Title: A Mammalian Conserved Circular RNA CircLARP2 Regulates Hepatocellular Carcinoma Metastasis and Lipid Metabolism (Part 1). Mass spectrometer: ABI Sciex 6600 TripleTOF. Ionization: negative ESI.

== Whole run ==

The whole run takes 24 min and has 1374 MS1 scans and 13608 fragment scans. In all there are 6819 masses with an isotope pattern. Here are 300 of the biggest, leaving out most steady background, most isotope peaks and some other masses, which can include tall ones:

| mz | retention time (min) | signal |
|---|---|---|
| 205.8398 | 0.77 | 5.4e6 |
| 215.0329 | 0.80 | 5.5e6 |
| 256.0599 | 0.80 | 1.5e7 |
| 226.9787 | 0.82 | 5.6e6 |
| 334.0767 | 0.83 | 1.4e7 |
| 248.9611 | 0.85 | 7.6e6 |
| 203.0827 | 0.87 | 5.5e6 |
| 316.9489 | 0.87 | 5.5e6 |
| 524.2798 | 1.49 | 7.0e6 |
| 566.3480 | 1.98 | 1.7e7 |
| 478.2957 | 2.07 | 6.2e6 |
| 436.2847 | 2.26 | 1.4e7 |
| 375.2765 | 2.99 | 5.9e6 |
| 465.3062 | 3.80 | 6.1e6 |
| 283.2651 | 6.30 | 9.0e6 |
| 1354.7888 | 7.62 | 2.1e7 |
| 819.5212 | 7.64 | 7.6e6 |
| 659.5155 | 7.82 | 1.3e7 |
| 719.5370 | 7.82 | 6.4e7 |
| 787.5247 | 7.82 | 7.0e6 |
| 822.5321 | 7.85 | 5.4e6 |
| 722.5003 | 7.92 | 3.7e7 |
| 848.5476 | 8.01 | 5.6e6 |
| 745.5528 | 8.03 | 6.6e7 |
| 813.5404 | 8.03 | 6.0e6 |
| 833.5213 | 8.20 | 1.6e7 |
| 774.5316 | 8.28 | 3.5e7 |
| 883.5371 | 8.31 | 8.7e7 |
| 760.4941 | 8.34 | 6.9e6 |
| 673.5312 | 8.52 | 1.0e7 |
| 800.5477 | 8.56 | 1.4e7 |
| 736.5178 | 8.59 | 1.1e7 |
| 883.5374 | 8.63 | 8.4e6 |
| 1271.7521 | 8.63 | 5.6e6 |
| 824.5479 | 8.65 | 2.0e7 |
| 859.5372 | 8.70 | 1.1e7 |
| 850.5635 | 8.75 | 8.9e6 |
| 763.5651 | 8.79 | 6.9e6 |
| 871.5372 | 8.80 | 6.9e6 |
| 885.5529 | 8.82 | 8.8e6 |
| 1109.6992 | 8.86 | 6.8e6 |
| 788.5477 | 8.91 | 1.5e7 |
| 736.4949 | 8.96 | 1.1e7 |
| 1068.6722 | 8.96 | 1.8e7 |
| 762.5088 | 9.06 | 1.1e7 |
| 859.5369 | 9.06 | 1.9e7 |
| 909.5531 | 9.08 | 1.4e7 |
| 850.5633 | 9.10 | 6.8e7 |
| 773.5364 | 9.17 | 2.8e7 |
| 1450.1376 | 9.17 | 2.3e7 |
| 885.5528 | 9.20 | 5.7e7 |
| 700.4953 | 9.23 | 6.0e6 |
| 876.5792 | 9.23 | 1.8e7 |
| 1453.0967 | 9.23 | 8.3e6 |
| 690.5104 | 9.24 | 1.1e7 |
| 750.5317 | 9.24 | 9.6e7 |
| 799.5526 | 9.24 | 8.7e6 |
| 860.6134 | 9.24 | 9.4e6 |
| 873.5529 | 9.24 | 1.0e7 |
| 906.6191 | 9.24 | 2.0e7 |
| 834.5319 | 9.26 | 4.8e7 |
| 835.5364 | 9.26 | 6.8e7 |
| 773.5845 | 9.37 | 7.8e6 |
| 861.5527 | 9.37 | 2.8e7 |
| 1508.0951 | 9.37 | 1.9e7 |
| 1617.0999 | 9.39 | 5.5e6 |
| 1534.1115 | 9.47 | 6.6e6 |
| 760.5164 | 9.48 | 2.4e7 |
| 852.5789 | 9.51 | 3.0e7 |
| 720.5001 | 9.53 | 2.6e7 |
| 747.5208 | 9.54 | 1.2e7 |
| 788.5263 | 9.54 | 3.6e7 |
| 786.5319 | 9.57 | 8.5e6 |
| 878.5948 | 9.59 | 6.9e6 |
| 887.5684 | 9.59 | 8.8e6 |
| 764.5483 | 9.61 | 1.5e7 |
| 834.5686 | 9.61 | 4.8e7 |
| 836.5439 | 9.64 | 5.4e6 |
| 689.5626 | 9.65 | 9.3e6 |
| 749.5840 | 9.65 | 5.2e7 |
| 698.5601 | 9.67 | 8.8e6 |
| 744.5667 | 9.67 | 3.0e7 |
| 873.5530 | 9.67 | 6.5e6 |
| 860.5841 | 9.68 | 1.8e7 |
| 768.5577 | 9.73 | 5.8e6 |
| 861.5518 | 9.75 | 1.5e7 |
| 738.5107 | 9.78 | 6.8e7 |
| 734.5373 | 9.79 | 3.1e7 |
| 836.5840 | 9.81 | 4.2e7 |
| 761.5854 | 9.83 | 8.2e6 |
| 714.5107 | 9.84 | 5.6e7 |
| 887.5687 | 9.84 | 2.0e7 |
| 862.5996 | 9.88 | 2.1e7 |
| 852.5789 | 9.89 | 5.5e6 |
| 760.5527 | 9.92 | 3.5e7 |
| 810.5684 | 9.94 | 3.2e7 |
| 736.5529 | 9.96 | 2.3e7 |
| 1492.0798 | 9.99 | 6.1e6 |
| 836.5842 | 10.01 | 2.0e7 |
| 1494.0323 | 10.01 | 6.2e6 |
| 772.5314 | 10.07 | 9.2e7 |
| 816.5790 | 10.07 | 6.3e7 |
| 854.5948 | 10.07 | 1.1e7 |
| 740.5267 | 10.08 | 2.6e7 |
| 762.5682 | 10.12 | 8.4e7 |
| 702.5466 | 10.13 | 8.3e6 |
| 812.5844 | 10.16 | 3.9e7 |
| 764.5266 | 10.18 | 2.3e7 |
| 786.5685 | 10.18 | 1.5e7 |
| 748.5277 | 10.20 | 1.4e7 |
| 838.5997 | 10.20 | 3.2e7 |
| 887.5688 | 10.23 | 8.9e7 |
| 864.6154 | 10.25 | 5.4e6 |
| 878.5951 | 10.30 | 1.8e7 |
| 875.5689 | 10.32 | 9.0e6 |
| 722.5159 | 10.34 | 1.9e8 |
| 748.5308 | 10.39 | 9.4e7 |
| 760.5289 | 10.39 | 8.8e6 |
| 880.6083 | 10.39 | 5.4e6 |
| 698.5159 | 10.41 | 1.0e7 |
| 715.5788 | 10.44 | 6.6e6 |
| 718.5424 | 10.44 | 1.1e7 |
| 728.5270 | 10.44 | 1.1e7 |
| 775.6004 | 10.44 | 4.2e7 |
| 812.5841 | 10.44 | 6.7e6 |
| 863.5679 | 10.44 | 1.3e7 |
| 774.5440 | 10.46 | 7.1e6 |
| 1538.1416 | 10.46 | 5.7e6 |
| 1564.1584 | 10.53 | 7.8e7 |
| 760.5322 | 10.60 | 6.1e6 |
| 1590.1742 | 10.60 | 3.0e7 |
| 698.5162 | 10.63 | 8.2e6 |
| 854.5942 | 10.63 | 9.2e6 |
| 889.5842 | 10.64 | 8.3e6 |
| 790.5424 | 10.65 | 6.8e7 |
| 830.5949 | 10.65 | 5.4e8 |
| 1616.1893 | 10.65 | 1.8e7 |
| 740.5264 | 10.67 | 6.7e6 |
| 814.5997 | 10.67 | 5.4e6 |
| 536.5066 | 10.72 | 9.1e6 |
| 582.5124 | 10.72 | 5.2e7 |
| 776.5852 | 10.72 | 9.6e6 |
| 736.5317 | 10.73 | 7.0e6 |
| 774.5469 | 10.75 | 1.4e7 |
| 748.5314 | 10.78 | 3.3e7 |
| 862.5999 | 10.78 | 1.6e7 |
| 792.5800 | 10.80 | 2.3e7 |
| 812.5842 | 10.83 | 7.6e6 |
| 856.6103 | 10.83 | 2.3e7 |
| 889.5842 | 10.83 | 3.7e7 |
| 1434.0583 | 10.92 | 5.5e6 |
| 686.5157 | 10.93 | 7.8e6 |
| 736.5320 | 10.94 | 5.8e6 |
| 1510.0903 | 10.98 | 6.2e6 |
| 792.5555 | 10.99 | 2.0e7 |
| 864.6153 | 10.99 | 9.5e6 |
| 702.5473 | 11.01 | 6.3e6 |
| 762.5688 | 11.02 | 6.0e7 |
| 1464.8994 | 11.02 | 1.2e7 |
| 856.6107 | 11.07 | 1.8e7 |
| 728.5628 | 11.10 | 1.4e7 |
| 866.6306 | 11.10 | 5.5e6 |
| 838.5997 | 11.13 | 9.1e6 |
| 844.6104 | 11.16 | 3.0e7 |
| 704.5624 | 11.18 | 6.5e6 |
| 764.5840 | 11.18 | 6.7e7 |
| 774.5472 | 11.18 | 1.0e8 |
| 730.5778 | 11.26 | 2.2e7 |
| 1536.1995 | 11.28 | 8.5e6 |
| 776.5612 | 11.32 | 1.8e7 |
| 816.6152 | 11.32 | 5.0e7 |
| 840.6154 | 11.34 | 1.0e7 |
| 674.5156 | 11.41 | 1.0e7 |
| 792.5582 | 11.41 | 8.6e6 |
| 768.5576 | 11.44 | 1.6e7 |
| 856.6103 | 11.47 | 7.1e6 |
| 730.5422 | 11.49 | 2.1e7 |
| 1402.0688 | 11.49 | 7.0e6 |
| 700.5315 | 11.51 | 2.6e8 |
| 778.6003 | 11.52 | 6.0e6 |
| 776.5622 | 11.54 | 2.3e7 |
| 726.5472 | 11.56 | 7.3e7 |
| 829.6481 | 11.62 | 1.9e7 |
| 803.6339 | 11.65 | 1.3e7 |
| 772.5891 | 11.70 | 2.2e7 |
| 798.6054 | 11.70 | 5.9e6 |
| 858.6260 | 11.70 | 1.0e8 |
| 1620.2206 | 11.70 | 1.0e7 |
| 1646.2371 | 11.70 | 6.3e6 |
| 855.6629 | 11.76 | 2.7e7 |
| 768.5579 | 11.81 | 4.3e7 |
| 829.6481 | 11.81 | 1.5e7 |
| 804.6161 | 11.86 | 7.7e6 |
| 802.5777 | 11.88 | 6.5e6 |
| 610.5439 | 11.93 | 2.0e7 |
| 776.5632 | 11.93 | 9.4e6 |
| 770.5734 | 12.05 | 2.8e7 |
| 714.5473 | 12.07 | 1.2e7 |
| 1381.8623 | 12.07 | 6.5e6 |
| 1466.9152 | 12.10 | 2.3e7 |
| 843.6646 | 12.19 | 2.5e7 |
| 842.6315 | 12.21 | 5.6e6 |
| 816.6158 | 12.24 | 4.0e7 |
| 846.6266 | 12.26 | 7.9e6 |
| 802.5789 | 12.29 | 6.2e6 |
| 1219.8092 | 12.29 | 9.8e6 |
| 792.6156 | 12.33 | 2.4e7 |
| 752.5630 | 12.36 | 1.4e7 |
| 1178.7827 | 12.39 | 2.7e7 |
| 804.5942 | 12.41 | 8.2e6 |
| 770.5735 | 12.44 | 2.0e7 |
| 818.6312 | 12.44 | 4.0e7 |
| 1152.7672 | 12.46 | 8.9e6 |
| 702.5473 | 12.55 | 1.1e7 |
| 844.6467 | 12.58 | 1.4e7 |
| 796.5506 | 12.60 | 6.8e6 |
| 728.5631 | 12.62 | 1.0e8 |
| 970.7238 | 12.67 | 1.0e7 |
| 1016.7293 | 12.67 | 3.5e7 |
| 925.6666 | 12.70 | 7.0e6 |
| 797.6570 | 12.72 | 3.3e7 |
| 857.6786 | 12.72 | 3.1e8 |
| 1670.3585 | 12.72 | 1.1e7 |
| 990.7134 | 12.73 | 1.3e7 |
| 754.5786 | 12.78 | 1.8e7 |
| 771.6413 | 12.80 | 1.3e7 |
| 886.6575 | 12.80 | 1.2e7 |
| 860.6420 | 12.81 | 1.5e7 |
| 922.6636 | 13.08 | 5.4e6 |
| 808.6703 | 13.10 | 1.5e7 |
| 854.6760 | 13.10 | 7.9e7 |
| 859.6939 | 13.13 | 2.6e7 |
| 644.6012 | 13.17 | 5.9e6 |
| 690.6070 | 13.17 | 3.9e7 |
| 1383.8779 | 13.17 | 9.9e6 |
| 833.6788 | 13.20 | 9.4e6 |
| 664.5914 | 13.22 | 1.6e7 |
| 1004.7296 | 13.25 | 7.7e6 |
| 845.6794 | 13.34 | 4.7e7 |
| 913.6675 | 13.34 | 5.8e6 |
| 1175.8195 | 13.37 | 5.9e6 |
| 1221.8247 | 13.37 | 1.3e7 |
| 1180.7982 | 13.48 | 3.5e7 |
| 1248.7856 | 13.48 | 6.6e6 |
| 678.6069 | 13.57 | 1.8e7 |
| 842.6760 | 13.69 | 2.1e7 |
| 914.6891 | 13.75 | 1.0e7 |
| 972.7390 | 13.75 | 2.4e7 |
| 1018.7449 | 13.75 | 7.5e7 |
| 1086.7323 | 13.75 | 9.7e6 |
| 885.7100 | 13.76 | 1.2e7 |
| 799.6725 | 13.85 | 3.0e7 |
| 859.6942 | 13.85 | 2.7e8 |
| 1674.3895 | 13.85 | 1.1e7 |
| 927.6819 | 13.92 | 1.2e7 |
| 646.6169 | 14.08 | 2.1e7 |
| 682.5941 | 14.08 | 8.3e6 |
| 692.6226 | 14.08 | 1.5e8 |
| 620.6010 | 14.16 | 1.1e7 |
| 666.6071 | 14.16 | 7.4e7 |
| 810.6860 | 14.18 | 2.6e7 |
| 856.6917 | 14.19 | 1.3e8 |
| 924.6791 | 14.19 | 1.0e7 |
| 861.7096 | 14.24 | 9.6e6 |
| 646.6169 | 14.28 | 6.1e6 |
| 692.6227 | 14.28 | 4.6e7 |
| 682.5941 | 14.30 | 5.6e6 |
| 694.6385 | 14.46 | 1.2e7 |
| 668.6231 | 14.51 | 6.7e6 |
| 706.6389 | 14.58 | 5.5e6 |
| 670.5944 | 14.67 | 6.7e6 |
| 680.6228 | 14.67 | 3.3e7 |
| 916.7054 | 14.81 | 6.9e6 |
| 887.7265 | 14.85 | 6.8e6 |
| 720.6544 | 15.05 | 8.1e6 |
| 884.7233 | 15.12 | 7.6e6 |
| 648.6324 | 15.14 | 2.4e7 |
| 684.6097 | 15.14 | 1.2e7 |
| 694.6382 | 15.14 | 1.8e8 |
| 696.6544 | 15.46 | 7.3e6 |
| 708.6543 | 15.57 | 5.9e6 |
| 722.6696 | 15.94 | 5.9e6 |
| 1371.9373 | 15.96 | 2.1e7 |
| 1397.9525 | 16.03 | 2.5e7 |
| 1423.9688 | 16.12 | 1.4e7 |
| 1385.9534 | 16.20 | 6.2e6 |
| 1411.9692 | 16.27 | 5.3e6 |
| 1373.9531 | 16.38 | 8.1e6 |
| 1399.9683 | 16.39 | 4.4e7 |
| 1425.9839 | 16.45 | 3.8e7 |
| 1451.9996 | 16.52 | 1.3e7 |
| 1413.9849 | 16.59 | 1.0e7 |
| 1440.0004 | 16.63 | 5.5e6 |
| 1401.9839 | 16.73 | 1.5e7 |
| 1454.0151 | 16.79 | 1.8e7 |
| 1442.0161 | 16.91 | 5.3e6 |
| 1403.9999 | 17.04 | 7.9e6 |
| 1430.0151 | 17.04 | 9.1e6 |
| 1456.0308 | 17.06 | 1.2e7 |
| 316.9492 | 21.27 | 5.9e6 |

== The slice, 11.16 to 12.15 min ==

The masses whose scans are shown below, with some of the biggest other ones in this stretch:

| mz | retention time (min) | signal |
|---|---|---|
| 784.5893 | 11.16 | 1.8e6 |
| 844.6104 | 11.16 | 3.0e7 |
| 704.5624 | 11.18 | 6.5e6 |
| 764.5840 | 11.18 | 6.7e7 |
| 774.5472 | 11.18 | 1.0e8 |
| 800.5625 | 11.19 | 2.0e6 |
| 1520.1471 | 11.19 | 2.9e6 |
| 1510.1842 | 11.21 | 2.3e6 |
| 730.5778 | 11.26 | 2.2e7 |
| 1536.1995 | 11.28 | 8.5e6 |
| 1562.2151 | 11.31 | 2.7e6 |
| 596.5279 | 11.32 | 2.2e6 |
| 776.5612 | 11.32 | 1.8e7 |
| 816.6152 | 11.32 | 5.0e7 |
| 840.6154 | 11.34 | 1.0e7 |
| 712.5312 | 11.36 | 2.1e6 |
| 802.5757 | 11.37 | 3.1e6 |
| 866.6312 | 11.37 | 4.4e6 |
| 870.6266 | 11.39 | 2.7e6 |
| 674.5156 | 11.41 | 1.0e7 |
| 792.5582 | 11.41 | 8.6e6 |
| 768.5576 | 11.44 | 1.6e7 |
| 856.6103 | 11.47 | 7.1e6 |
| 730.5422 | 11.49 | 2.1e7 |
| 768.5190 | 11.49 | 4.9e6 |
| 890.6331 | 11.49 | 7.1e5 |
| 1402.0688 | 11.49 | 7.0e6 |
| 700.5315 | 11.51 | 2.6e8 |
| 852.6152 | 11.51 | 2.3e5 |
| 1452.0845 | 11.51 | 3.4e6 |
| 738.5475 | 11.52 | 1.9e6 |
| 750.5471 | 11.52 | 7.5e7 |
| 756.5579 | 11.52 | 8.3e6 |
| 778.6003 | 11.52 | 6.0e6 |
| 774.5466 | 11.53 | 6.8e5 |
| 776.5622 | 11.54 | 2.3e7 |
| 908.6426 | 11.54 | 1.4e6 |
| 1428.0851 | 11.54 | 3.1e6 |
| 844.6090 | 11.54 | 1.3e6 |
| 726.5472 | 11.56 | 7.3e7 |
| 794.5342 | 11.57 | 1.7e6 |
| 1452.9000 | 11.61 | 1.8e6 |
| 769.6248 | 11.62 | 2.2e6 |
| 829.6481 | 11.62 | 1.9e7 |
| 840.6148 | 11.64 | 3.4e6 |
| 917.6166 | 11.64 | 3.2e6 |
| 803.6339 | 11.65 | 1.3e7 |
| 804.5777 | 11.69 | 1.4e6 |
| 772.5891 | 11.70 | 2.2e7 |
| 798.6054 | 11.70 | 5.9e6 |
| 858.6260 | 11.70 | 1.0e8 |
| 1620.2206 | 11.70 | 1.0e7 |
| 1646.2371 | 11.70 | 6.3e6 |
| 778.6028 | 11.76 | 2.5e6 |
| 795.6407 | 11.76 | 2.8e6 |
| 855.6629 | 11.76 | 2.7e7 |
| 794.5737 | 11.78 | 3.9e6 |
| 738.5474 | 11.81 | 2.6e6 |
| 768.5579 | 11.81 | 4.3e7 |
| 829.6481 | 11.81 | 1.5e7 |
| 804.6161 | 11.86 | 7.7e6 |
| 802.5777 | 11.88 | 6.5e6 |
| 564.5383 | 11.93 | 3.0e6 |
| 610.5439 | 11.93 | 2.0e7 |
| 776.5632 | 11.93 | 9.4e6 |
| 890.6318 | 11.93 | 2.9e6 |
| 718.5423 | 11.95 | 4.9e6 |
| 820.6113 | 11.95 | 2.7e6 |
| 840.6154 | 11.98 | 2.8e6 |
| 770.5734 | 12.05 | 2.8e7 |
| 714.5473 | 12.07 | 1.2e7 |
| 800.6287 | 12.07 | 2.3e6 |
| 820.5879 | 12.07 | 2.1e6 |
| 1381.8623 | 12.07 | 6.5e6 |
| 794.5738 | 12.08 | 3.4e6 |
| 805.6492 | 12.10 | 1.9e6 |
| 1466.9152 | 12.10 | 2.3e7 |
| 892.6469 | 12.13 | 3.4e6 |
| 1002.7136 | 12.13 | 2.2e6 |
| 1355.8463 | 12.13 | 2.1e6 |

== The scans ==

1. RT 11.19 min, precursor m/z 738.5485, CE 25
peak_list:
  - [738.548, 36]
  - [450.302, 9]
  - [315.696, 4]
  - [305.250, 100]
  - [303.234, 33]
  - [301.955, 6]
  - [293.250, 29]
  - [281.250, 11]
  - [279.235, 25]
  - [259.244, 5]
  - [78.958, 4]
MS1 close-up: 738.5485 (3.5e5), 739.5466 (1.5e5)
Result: Ion C42H77NO7P-, likely [M-H]- of C42H78NO7P; structure open. (p = 0.94).
Peak assignments: 738.548 C42H77NO7P- precursor; 305.250 C20H33O2-; 303.234 C20H31O2-; 293.250 C19H33O2-; 281.250 C18H33O2-; 279.235 C18H31O2-; 259.244 C19H31-; 78.958 O3P-

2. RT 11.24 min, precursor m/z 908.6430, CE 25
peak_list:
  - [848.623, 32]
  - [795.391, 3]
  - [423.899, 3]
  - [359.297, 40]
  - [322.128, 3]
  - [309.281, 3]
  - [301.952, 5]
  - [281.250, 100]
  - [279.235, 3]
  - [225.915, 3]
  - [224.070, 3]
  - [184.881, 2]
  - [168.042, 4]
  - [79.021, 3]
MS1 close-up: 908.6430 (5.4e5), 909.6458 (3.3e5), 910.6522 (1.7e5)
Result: [M+HCOO]- of PC 18:1_24:4, C50H90NO8P (rule-based lipid annotation).
Peak assignments: 848.623 C49H87NO8P- (C2H4O2 lost); 359.297 C24H39O2-; 281.250 C18H33O2-

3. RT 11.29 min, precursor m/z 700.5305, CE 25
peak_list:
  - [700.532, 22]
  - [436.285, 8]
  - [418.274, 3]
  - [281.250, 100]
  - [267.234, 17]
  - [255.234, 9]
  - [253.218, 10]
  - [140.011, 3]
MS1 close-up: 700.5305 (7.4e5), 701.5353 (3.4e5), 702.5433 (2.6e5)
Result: Ion C39H75NO7P-, likely [M-H]- of C39H76NO7P; structure open. (p = 0.99).
Peak assignments: 700.532 C39H75NO7P- precursor; 436.285 C21H43NO6P-; 281.250 C18H33O2-; 267.234 C17H31O2-; 255.234 C16H31O2-; 253.218 C16H29O2-

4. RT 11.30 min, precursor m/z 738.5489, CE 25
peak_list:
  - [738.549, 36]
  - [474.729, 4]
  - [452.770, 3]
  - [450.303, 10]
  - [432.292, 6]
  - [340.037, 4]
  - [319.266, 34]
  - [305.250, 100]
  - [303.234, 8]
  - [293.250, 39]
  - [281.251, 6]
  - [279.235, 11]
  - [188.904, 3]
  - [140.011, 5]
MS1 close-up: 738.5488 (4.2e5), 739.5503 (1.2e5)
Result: Ion C42H77NO7P-, likely [M-H]- of C42H78NO7P; structure open. (p = 0.96).
Peak assignments: 738.549 C42H77NO7P- precursor; 319.266 C21H35O2-; 305.250 C20H33O2-; 303.234 C20H31O2-; 293.250 C19H33O2-; 140.011 C2H7NO4P-

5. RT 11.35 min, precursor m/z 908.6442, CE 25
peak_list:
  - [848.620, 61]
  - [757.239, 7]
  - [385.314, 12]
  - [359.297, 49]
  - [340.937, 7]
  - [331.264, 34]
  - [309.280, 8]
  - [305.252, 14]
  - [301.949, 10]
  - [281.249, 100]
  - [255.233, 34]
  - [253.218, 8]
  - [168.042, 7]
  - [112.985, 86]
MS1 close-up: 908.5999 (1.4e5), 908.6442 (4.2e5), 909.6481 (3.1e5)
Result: Lipid: PC 18:1_24:4 (C50H90NO8P, [M+HCOO]-).
Peak assignments: 848.620 C49H87NO8P- (C2H4O2 lost); 359.297 C24H39O2-; 309.280 C20H37O2-; 281.249 C18H33O2-; 255.233 C16H31O2-; 253.218 C16H29O2-

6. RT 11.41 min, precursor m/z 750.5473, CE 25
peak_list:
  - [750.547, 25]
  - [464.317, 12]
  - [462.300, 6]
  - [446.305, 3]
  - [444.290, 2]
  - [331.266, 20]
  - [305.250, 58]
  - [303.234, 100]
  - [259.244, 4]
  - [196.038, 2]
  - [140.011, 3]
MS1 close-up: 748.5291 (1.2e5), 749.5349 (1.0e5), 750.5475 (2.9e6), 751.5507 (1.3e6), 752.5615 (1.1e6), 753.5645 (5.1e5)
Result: Likely the lipid PE O-38:5 (C43H78NO7P, [M-H]-). (p = 0.86).
Peak assignments: 750.547 C43H77NO7P- precursor; 464.317 C23H47NO6P-; 462.300 C23H45NO6P-; 331.266 C22H35O2-; 305.250 C20H33O2-; 303.234 C20H31O2-

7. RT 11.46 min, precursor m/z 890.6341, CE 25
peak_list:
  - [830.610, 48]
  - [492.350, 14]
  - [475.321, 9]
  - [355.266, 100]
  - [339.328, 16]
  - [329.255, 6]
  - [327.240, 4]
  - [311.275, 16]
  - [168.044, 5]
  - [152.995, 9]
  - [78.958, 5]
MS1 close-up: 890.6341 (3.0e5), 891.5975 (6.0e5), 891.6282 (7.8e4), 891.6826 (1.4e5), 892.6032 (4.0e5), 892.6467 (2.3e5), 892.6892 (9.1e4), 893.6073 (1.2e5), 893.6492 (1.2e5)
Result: Tentatively the lipid PC O-42:7 (C50H88NO7P, [M+HCOO]-). A better scan would help confirm this. (p = 0.66).
Peak assignments: 830.610 C49H85NO7P- (C2H4O2 lost); 492.350 C32H46NO3-; 475.321 C25H48O6P-; 355.266 C24H35O2-; 339.328 C22H43O2-; 311.275 C23H35-; 168.044 C4H11NO4P-; 152.995 C3H6O5P-

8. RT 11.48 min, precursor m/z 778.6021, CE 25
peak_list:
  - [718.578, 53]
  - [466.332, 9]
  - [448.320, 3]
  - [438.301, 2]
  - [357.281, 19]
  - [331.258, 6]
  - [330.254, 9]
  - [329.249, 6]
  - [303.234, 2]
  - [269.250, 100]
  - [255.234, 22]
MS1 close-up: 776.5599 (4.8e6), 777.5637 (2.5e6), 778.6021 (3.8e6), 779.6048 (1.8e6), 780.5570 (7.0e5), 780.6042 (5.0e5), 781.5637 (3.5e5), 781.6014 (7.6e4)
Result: Tentatively the lipid PC O-33:0 (C41H84NO7P, [M+HCOO]-). (p = 0.63).
Peak assignments: 718.578 C40H81NO7P- (C2H4O2 lost); 466.332 C23H49NO6P-; 357.281 C24H37O2-; 329.249 C22H33O2-; 269.250 C17H33O2-; 255.234 C16H31O2-

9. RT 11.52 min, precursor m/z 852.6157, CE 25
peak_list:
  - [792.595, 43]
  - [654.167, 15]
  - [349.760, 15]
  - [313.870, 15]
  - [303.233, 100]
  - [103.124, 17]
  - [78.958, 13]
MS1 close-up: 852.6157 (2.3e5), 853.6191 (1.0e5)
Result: Ion formula probably C48H87NO9P-. (p = 0.72).
Peak assignments: 792.595 C46H83NO7P- (C2H4O2 lost); 303.233 C20H31O2-

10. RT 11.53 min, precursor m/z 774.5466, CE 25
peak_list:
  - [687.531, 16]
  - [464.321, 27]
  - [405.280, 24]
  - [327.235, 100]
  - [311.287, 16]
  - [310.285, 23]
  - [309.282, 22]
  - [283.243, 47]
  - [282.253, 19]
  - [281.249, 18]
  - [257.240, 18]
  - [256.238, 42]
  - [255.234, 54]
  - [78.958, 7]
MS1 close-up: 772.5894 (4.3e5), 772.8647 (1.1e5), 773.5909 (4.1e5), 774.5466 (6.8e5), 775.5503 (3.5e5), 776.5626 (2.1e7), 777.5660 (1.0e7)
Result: Ion C45H77NO7P-, likely [M-H]- of C45H78NO7P; structure open.

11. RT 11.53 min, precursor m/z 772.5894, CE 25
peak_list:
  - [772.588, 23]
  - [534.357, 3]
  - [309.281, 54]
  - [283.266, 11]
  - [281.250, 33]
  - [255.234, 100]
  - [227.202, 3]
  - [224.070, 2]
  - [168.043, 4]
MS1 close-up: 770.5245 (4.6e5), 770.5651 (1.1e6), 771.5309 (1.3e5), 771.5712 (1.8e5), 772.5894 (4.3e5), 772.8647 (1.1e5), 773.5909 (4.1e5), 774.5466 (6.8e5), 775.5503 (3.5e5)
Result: Composition C43H83NO8P-; not identified further. (p = 0.96).
Peak assignments: 772.588 C43H83NO8P- precursor; 309.281 C20H37O2-; 283.266 C18H35O2-; 281.250 C18H33O2-; 255.234 C16H31O2-

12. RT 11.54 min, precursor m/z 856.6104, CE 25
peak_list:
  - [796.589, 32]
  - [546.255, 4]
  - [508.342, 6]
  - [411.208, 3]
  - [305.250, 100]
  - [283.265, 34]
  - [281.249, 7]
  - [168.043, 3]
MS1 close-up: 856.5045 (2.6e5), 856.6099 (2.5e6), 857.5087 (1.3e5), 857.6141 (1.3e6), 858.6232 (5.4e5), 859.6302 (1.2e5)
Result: Level 3: PC 18:0_20:3 | C46H86NO8P | [M+HCOO]-.
Peak assignments: 796.589 C45H83NO8P- (C2H4O2 lost); 508.342 C25H51NO7P-; 305.250 C20H33O2-; 283.265 C18H35O2-; 281.249 C18H33O2-

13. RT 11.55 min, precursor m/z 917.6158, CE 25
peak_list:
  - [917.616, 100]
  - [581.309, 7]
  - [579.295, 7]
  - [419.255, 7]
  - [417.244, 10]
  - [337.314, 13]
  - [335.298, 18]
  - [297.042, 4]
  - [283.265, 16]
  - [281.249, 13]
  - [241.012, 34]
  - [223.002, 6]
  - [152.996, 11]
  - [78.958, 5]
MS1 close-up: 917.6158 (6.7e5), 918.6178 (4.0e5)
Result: Fragments are those of a phosphatidylinositol. Mass fits PI 40:2, C49H91O13P, as [M-H]-.
Peak assignments: 917.616 C49H90O13P- precursor; 579.295 C27H48O11P-; 417.244 C28H33O3-; 297.042 C16H9O6-; 283.265 C18H35O2-; 281.249 C18H33O2-; 241.012 C6H10O8P-; 223.002 C6H8O7P-; 152.996 C3H6O5P-

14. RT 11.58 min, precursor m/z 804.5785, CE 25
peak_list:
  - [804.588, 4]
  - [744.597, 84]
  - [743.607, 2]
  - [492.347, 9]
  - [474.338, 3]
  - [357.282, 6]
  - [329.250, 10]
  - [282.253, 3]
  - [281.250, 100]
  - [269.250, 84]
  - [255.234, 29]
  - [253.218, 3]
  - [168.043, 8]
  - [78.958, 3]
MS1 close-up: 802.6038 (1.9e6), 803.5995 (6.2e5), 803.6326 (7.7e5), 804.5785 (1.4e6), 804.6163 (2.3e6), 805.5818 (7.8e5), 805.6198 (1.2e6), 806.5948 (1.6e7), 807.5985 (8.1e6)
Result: Lipid PC 34:1 (C42H82NO8P, [M+HCOO]-); chains and positions are not fixed. (p = 0.94).
Peak assignments: 804.588 C43H83NO10P- precursor; 492.347 C25H51NO6P-; 357.282 C24H37O2-; 329.250 C22H33O2-; 281.250 C18H33O2-; 269.250 C17H33O2-; 255.234 C16H31O2-; 168.043 C4H11NO4P-

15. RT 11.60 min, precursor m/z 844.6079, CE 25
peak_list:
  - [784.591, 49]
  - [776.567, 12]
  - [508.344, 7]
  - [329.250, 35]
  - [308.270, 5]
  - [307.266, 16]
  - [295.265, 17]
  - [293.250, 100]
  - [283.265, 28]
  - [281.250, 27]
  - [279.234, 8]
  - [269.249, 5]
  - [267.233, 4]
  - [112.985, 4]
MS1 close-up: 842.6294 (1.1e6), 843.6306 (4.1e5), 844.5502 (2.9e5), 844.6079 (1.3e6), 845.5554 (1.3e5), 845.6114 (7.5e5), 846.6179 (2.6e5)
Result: [M+HCOO]- of PC 37:2, C45H86NO8P (rule-based lipid annotation). Sum composition; the individual chains are not resolved.
Peak assignments: 329.250 C22H33O2-; 307.266 C20H35O2-; 295.265 C19H35O2-; 293.250 C19H33O2-; 283.265 C18H35O2-; 281.250 C18H33O2-; 279.234 C18H31O2-; 269.249 C17H33O2-

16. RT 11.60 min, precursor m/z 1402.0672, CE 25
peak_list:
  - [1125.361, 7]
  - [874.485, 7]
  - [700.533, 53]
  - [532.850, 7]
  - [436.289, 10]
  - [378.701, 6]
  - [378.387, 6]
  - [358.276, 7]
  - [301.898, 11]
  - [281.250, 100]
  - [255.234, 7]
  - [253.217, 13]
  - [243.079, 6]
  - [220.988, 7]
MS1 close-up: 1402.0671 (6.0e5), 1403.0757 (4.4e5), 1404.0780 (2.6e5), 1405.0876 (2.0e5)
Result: This mass peaks at the same time as that of scan 3, and together they fit one molecule, C39H76NO7P, as [M-H]- there and [2M-H]- here. Lipid PE O-34:2 (C39H76NO7P, [2M-H]-); chains and positions are not fixed. This ion alone may not settle the call. (p = 0.91).
Peak assignments: 358.276 C23H36NO2-; 281.250 C18H33O2-; 255.234 C16H31O2-

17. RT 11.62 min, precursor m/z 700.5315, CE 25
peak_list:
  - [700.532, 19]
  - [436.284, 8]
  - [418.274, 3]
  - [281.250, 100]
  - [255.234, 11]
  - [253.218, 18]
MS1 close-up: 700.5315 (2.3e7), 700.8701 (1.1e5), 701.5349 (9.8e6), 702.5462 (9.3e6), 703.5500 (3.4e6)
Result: Appears at about the same time as scan 16, and the two masses fit one molecule, C39H76NO7P, as [2M-H]- there and [M-H]- here. That would make the ion C39H75NO7P-.
Peak assignments: 700.532 C39H75NO7P- precursor; 436.284 C21H43NO6P-; 281.250 C18H33O2-; 255.234 C16H31O2-; 253.218 C16H29O2-

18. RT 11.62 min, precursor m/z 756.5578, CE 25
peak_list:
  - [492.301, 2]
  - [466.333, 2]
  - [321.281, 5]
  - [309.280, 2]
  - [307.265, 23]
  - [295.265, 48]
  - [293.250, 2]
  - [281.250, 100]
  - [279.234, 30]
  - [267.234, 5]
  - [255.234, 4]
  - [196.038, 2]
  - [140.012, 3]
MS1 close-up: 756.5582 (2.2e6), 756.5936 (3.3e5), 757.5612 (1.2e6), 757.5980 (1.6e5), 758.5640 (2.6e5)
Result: Fragments are those of a phosphatidylethanolamine. Mass fits PE 18:1_19:1, C42H80NO8P, as [M-H]-.
Peak assignments: 321.281 C21H37O2-; 307.265 C20H35O2-; 295.265 C19H35O2-; 281.250 C18H33O2-; 279.234 C18H31O2-; 267.234 C17H31O2-

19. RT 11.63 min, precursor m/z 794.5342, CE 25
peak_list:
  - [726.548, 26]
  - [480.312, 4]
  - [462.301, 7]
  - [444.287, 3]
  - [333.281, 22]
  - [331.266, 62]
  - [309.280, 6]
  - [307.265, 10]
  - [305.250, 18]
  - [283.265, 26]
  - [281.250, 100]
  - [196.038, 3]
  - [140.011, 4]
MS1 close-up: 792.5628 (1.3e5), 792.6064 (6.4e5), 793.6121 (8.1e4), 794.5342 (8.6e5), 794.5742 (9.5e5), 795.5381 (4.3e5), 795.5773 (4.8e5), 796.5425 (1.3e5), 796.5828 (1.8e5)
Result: Lipid PE O-36:3 (C41H78NO7P, [M-H+HCOONa]-); chains and positions are not fixed. This ion alone may not settle the call. (p = 0.91).
Peak assignments: 726.548 C41H77NO7P- (CHNaO2 lost); 480.312 C23H47NO7P-; 462.301 C23H45NO6P-; 333.281 C22H37O2-; 331.266 C22H35O2-; 309.280 C20H37O2-; 307.265 C20H35O2-; 305.250 C20H33O2-; 283.265 C18H35O2-; 281.250 C18H33O2-

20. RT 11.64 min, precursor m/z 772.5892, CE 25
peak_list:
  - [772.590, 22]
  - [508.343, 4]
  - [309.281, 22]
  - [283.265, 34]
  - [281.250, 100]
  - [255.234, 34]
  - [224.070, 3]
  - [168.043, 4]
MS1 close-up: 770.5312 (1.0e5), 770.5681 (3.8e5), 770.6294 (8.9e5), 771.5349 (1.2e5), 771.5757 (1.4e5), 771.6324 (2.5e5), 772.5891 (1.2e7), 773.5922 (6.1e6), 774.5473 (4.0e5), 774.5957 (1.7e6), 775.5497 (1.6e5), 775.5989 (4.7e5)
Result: Ion C43H83NO8P-, likely [M-H]- of C43H84NO8P; structure open. (p = 0.98).
Peak assignments: 772.590 C43H83NO8P- precursor; 309.281 C20H37O2-; 283.265 C18H35O2-; 281.250 C18H33O2-; 255.234 C16H31O2-; 168.043 C4H11NO4P-
Possible structures for C43H84NO8P [M-H]- (probability): PE-NMe2(18:1(11Z)/18:0), CCCCCCC=CCCCCCCCCCC(=O)OCC(COP(=O)(O)OCCN(C)C)OC(=O)CCCCCCCCCCCCCCCCC: 0.07; CCCCCCCCC=CCCCCCCCC(=O)OC(COC(=O)CCCCCCCCCCCCCCCCC)COP(=O)([O-])OC[N+](C)(C)C: 0.04; none of these: 0.89

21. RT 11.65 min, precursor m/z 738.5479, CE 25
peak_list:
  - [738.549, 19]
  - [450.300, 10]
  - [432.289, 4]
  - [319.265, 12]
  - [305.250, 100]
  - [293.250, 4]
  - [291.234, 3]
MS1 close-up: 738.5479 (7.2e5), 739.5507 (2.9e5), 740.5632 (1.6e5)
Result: Ion C42H77NO7P-, likely [M-H]- of C42H78NO7P; structure open. (p = 0.98).
Peak assignments: 738.549 C42H77NO7P- precursor; 450.300 C22H45NO6P-; 319.265 C21H35O2-; 305.250 C20H33O2-

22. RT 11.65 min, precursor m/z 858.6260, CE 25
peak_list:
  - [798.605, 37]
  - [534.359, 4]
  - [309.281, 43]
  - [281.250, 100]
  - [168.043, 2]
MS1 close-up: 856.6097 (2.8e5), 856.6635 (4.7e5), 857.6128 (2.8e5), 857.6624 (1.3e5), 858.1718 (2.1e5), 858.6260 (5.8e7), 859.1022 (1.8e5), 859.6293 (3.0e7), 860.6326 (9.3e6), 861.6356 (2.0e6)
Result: Level 3: PC 18:1_20:1 | C46H88NO8P | [M+HCOO]-. Chain lengths come from the fragments; sn-positions and double-bond positions are open.
Peak assignments: 798.605 C45H85NO8P- (C2H4O2 lost); 534.359 C27H53NO7P-; 309.281 C20H37O2-; 281.250 C18H33O2-

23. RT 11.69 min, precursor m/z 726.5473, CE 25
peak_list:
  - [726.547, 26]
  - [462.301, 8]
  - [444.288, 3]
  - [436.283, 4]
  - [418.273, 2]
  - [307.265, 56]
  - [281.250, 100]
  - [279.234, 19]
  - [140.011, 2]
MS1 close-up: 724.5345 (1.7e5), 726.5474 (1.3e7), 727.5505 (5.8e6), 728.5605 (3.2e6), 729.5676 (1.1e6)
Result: Comes out with scan 19, and together they fit one molecule, C41H78NO7P, as [M-H+HCOONa]- there and [M-H]- here. That would make the ion C41H77NO7P-.
Peak assignments: 726.547 C41H77NO7P- precursor; 462.301 C23H45NO6P-; 307.265 C20H35O2-; 281.250 C18H33O2-; 279.234 C18H31O2-

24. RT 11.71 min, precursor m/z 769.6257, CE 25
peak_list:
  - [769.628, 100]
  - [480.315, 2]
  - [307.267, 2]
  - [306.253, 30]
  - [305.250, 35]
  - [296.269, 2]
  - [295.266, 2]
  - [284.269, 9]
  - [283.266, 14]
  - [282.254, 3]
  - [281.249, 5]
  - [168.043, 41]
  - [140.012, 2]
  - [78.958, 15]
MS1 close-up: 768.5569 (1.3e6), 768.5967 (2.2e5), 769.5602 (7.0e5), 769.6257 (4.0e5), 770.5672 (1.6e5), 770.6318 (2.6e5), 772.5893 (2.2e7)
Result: Composition C44H86N2O6P-; not identified further. This ion alone may not settle the call. (p = 0.94).
Peak assignments: 769.628 C44H86N2O6P- precursor; 305.250 C20H33O2-; 295.266 C19H35O2-; 283.266 C18H35O2-; 281.249 C18H33O2-; 168.043 C4H11NO4P-; 140.012 C2H7NO4P-

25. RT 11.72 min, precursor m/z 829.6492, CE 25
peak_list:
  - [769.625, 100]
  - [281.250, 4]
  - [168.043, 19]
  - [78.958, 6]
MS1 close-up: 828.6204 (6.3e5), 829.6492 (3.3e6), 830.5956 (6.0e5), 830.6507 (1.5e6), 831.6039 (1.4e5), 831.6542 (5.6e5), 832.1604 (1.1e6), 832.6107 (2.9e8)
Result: Fragments are those of a sphingomyelin. Mass fits SM 40:2;O2, C45H89N2O6P, as [M+HCOO]-. Only the total of carbons and double bonds is known.
Peak assignments: 769.625 C44H86N2O6P- (C2H4O2 lost); 168.043 C4H11NO4P-

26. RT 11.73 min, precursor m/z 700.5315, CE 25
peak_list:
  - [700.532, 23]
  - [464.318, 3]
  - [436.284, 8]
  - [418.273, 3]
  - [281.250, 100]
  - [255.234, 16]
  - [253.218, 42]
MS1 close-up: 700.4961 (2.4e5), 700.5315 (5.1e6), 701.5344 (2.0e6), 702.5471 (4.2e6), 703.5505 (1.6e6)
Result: Elutes with scan 16, and together they fit one molecule, C39H76NO7P, as [2M-H]- there and [M-H]- here. That would make the ion C39H75NO7P-.
Peak assignments: 700.532 C39H75NO7P- precursor; 436.284 C21H43NO6P-; 281.250 C18H33O2-; 255.234 C16H31O2-; 253.218 C16H29O2-

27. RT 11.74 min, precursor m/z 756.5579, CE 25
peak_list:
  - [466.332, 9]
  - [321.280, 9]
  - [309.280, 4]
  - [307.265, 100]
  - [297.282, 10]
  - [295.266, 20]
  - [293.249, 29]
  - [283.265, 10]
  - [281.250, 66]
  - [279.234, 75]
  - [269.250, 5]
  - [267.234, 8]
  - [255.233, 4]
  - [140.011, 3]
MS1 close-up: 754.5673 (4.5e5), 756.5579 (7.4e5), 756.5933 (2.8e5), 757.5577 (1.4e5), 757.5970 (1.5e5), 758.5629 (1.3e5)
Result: [M-H]- of PE 37:2, C42H80NO8P (rule-based lipid annotation).
Peak assignments: 466.332 C23H49NO6P-; 321.280 C21H37O2-; 307.265 C20H35O2-; 297.282 C19H37O2-; 295.266 C19H35O2-; 293.249 C19H33O2-; 283.265 C18H35O2-; 281.250 C18H33O2-; 279.234 C18H31O2-; 269.250 C17H33O2-; 267.234 C17H31O2-; 255.233 C16H31O2-

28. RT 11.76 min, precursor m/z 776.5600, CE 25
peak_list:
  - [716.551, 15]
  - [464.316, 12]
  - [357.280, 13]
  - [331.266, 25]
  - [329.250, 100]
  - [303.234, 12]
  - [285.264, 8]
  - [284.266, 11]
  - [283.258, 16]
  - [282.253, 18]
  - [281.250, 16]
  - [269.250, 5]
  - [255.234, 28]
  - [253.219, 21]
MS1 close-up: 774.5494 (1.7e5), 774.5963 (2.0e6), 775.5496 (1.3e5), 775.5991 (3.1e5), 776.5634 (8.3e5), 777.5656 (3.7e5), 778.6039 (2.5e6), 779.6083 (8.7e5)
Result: Ion C45H79NO7P-, likely [M-H]- of C45H80NO7P; structure open. (p = 0.93).
Peak assignments: 464.316 C23H47NO6P-; 331.266 C22H35O2-; 329.250 C22H33O2-; 303.234 C20H31O2-; 281.250 C18H33O2-; 269.250 C17H33O2-; 255.234 C16H31O2-; 253.219 C16H29O2-

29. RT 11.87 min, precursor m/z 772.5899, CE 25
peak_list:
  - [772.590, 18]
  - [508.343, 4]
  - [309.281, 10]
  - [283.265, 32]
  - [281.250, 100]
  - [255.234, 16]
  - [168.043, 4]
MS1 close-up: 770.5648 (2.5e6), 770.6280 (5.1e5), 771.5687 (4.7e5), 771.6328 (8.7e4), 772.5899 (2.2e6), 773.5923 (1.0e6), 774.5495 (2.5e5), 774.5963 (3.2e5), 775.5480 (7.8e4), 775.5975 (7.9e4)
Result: Ion C43H83NO8P-, likely [M-H]- of C43H84NO8P; structure open. (p = 0.99).
Peak assignments: 772.590 C43H83NO8P- precursor; 309.281 C20H37O2-; 283.265 C18H35O2-; 281.250 C18H33O2-; 255.234 C16H31O2-
Possible structures for C43H84NO8P [M-H]- (probability): PE-NMe2(18:1(11Z)/18:0), CCCCCCC=CCCCCCCCCCC(=O)OCC(COP(=O)(O)OCCN(C)C)OC(=O)CCCCCCCCCCCCCCCCC: 0.07; CCCCCCCCC=CCCCCCCCC(=O)OC(COC(=O)CCCCCCCCCCCCCCCCC)COP(=O)([O-])OC[N+](C)(C)C: 0.04; none of these: 0.89

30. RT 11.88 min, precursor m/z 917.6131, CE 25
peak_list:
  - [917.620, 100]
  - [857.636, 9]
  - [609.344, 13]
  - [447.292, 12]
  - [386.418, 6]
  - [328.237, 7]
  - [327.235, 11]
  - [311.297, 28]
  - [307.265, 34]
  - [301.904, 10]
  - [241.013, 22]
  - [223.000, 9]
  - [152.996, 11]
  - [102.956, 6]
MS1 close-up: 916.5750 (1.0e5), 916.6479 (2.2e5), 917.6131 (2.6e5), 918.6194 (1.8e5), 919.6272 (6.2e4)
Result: Lipid: PI 20:0_20:2 (C49H91O13P, [M-H]-). Chain lengths come from the fragments; sn-positions and double-bond positions are open.
Peak assignments: 917.620 C49H90O13P- precursor; 609.344 C29H54O11P-; 447.292 C30H39O3-; 327.235 C22H31O2-; 311.297 C20H39O2-; 307.265 C20H35O2-; 241.013 C6H10O8P-; 152.996 C3H6O5P-

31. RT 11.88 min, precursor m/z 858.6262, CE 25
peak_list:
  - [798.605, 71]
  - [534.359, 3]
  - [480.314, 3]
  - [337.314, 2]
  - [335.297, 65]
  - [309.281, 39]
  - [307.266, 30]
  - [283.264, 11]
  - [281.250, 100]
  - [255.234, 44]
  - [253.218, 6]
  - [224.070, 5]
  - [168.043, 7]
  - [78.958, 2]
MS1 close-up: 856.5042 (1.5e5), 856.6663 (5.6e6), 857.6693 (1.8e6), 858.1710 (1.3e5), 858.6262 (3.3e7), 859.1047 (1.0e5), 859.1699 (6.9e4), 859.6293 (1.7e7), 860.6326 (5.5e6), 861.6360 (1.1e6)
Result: Lipid: PC 38:2 (C46H88NO8P, [M+HCOO]-). Sum composition; the individual chains are not resolved.
Peak assignments: 798.605 C45H85NO8P- (C2H4O2 lost); 335.297 C22H39O2-; 309.281 C20H37O2-; 307.266 C20H35O2-; 281.250 C18H33O2-; 255.234 C16H31O2-; 253.218 C16H29O2-; 224.070 C7H15NO5P-; 168.043 C4H11NO4P-

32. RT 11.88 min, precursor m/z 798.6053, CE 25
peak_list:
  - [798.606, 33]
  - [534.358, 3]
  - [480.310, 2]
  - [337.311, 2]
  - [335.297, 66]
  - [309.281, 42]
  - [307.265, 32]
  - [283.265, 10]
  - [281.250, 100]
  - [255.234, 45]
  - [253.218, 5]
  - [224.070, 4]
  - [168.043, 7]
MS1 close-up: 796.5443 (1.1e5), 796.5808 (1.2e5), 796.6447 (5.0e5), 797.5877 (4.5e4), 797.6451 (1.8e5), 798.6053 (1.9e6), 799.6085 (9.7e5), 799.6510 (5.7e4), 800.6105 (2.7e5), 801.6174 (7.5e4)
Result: This mass peaks at the same time as that of scan 22, whose fragments include this mass, so it may be a piece broken off in the ion source. Without that clue: Ion C45H85NO8P-, likely [M-H]- of C45H86NO8P; structure open. (p = 0.96).
Peak assignments: 798.606 C45H85NO8P- precursor; 335.297 C22H39O2-; 309.281 C20H37O2-; 307.265 C20H35O2-; 283.265 C18H35O2-; 281.250 C18H33O2-; 255.234 C16H31O2-; 253.218 C16H29O2-; 224.070 C7H15NO5P-; 168.043 C4H11NO4P-

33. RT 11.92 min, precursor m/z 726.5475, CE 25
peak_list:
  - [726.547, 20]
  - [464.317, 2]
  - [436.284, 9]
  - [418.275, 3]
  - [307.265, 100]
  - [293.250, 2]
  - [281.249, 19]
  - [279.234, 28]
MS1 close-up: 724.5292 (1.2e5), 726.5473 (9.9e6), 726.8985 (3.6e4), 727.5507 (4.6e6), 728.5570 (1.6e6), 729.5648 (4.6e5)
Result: This mass peaks at the same time as that of scan 19, and the two masses fit one molecule, C41H78NO7P, as [M-H+HCOONa]- there and [M-H]- here. So this ion is probably C41H77NO7P-.
Peak assignments: 726.547 C41H77NO7P- precursor; 436.284 C21H43NO6P-; 307.265 C20H35O2-; 281.249 C18H33O2-; 279.234 C18H31O2-

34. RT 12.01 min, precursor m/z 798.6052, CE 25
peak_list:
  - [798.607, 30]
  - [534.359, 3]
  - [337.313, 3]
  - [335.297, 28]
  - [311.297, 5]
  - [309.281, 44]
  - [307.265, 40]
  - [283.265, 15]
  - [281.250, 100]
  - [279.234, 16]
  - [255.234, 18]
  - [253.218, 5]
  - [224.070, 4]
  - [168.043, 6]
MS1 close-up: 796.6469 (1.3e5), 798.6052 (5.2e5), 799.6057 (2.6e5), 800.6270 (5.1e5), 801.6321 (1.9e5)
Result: This mass peaks at the same time as that of scan 22, whose fragments include this mass, so it may be a piece broken off in the ion source. Going by this scan only: Ion C45H85NO8P-, likely [M-H]- of C45H86NO8P; structure open. (p = 0.96).
Peak assignments: 798.607 C45H85NO8P- precursor; 335.297 C22H39O2-; 311.297 C20H39O2-; 309.281 C20H37O2-; 307.265 C20H35O2-; 283.265 C18H35O2-; 281.250 C18H33O2-; 279.234 C18H31O2-; 255.234 C16H31O2-; 253.218 C16H29O2-; 168.043 C4H11NO4P-

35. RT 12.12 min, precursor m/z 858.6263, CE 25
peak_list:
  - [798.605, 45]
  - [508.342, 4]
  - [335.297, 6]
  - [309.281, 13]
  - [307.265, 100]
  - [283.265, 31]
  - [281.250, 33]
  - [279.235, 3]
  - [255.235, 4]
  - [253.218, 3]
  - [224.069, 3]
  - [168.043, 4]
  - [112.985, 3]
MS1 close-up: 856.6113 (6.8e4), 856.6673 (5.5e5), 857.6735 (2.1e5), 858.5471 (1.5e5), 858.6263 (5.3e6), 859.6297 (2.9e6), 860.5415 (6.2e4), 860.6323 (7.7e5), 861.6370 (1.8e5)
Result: [M+HCOO]- of PC 38:2, C46H88NO8P (rule-based lipid annotation). Only the total of carbons and double bonds is known.
Peak assignments: 798.605 C45H85NO8P- (C2H4O2 lost); 508.342 C25H51NO7P-; 335.297 C22H39O2-; 309.281 C20H37O2-; 307.265 C20H35O2-; 283.265 C18H35O2-; 281.250 C18H33O2-; 168.043 C4H11NO4P-

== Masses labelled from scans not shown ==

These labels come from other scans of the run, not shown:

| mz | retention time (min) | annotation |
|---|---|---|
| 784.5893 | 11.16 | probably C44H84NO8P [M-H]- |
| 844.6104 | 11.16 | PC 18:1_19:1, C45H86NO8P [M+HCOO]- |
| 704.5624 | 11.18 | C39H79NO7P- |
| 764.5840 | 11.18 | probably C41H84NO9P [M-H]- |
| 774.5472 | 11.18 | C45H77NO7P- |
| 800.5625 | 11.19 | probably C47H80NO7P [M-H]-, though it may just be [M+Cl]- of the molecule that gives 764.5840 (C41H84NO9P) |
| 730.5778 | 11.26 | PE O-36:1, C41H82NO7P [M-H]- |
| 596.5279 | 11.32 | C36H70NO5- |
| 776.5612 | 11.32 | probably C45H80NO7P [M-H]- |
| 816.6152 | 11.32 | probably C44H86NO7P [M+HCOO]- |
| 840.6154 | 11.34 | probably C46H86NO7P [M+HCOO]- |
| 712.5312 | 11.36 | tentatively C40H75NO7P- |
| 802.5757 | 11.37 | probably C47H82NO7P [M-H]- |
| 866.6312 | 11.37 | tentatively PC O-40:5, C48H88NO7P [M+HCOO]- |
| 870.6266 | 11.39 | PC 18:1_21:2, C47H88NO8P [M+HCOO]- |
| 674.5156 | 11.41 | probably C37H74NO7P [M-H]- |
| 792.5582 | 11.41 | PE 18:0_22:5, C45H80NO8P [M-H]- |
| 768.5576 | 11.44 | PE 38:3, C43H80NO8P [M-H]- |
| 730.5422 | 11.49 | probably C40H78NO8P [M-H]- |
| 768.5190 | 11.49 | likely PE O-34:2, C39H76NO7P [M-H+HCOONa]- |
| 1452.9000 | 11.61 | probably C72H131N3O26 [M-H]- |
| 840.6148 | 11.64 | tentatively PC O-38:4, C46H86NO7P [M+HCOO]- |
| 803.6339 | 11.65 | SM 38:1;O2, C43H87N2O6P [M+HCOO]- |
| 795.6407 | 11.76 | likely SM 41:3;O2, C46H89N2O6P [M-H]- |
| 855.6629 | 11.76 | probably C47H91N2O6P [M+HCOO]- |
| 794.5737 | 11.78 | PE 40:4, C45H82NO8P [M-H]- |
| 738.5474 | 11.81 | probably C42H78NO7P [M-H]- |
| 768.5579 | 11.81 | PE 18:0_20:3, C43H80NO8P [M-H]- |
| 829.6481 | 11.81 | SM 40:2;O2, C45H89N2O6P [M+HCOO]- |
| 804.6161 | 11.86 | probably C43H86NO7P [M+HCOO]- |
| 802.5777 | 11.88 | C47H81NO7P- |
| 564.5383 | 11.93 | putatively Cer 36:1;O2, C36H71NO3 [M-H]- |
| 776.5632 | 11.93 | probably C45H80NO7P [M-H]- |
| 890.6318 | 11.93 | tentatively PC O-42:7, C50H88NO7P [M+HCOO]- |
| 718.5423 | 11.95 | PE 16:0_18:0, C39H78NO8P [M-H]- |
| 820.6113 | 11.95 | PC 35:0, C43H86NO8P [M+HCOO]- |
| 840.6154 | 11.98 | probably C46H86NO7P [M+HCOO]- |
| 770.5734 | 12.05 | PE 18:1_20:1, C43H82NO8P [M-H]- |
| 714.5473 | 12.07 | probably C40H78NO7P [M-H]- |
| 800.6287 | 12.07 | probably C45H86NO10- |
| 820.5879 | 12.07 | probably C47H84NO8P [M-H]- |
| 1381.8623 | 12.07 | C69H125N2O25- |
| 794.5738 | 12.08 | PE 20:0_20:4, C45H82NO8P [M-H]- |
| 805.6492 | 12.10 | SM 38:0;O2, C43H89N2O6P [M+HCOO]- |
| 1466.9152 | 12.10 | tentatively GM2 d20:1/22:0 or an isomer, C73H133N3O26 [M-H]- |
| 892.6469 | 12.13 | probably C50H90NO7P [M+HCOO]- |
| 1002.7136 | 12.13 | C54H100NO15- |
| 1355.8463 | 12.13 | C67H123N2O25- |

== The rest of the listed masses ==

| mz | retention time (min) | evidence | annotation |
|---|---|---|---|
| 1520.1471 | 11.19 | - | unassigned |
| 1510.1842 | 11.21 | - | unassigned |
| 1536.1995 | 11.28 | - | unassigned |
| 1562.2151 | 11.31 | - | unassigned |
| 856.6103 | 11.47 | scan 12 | PC 18:0_20:3, C46H86NO8P [M+HCOO]- |
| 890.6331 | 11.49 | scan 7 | tentatively PC O-42:7, C50H88NO7P [M+HCOO]- |
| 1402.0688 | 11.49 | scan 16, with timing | probably [2M-H]- of the molecule that gives 768.5190 (likely PE O-34:2) |
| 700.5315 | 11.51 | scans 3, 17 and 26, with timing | probably [M-H]- of the molecule that gives 768.5190 (likely PE O-34:2) |
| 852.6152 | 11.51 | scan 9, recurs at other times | tentatively C48H87NO9P- (perhaps background, or a peak's tail) |
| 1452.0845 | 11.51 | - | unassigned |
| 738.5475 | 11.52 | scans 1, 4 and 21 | probably C42H78NO7P [M-H]- |
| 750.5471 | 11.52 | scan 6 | likely PE O-38:5, C43H78NO7P [M-H]- |
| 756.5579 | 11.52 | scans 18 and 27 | PE 18:1_19:1, C42H80NO8P [M-H]- |
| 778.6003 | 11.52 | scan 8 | tentatively PC O-33:0, C41H84NO7P [M+HCOO]- |
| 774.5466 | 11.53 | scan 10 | probably C45H78NO7P [M-H]- |
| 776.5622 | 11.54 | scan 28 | probably C45H80NO7P [M-H]- |
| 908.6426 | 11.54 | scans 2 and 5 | PC 18:1_24:4, C50H90NO8P [M+HCOO]- |
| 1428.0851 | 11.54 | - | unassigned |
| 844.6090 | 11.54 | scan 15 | PC 37:2, C45H86NO8P [M+HCOO]- |
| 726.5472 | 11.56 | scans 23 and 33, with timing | probably [M-H]- of the molecule that gives 794.5342 (likely PE O-36:3) |
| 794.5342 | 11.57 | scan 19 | likely PE O-36:3, C41H78NO7P [M-H+HCOONa]- |
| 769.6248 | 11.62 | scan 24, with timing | C44H86N2O6P-, probably an in-source fragment of the molecule that gives 829.6481 (SM 40:2;O2) |
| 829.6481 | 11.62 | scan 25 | SM 40:2;O2, C45H89N2O6P [M+HCOO]- |
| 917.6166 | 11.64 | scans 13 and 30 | PI 40:2, C49H91O13P [M-H]- |
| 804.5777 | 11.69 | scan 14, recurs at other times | PC 34:1, C42H82NO8P [M+HCOO]- (perhaps background, or a peak's tail) |
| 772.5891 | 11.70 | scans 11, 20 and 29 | probably C43H84NO8P [M-H]- |
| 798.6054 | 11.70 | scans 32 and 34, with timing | C45H85NO8P-, probably an in-source fragment of the molecule that gives 858.6260 (PC 18:1_20:1) |
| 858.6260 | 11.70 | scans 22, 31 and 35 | PC 18:1_20:1, C46H88NO8P [M+HCOO]- |
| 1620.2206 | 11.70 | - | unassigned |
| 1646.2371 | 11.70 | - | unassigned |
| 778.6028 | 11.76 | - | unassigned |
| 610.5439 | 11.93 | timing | probably [M+HCOO]- of the molecule that gives 564.5383 (putatively Cer 36:1;O2) |

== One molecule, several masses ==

- At 11.49 min, 3 masses probably come from one molecule, likely PE O-34:2 (C39H76NO7P): 768.5190 [M-H+HCOONa]-, 700.5315 [M-H]- and 1402.0688 [2M-H]-.
- At 11.57 min, 2 masses probably come from one molecule, likely PE O-36:3 (C41H78NO7P): 794.5342 [M-H+HCOONa]- and 726.5472 [M-H]-.
- At 11.62 min, 2 masses probably come from one molecule, SM 40:2;O2 (C45H89N2O6P): 829.6481 [M+HCOO]- and 769.6248 fragment.
- At 11.70 min, 2 masses probably come from one molecule, PC 18:1_20:1 (C46H88NO8P): 858.6260 [M+HCOO]- and 798.6054 fragment.
- At 11.93 min, 2 masses probably come from one molecule, putatively Cer 36:1;O2 (C36H71NO3): 564.5383 [M-H]- and 610.5439 [M+HCOO]-.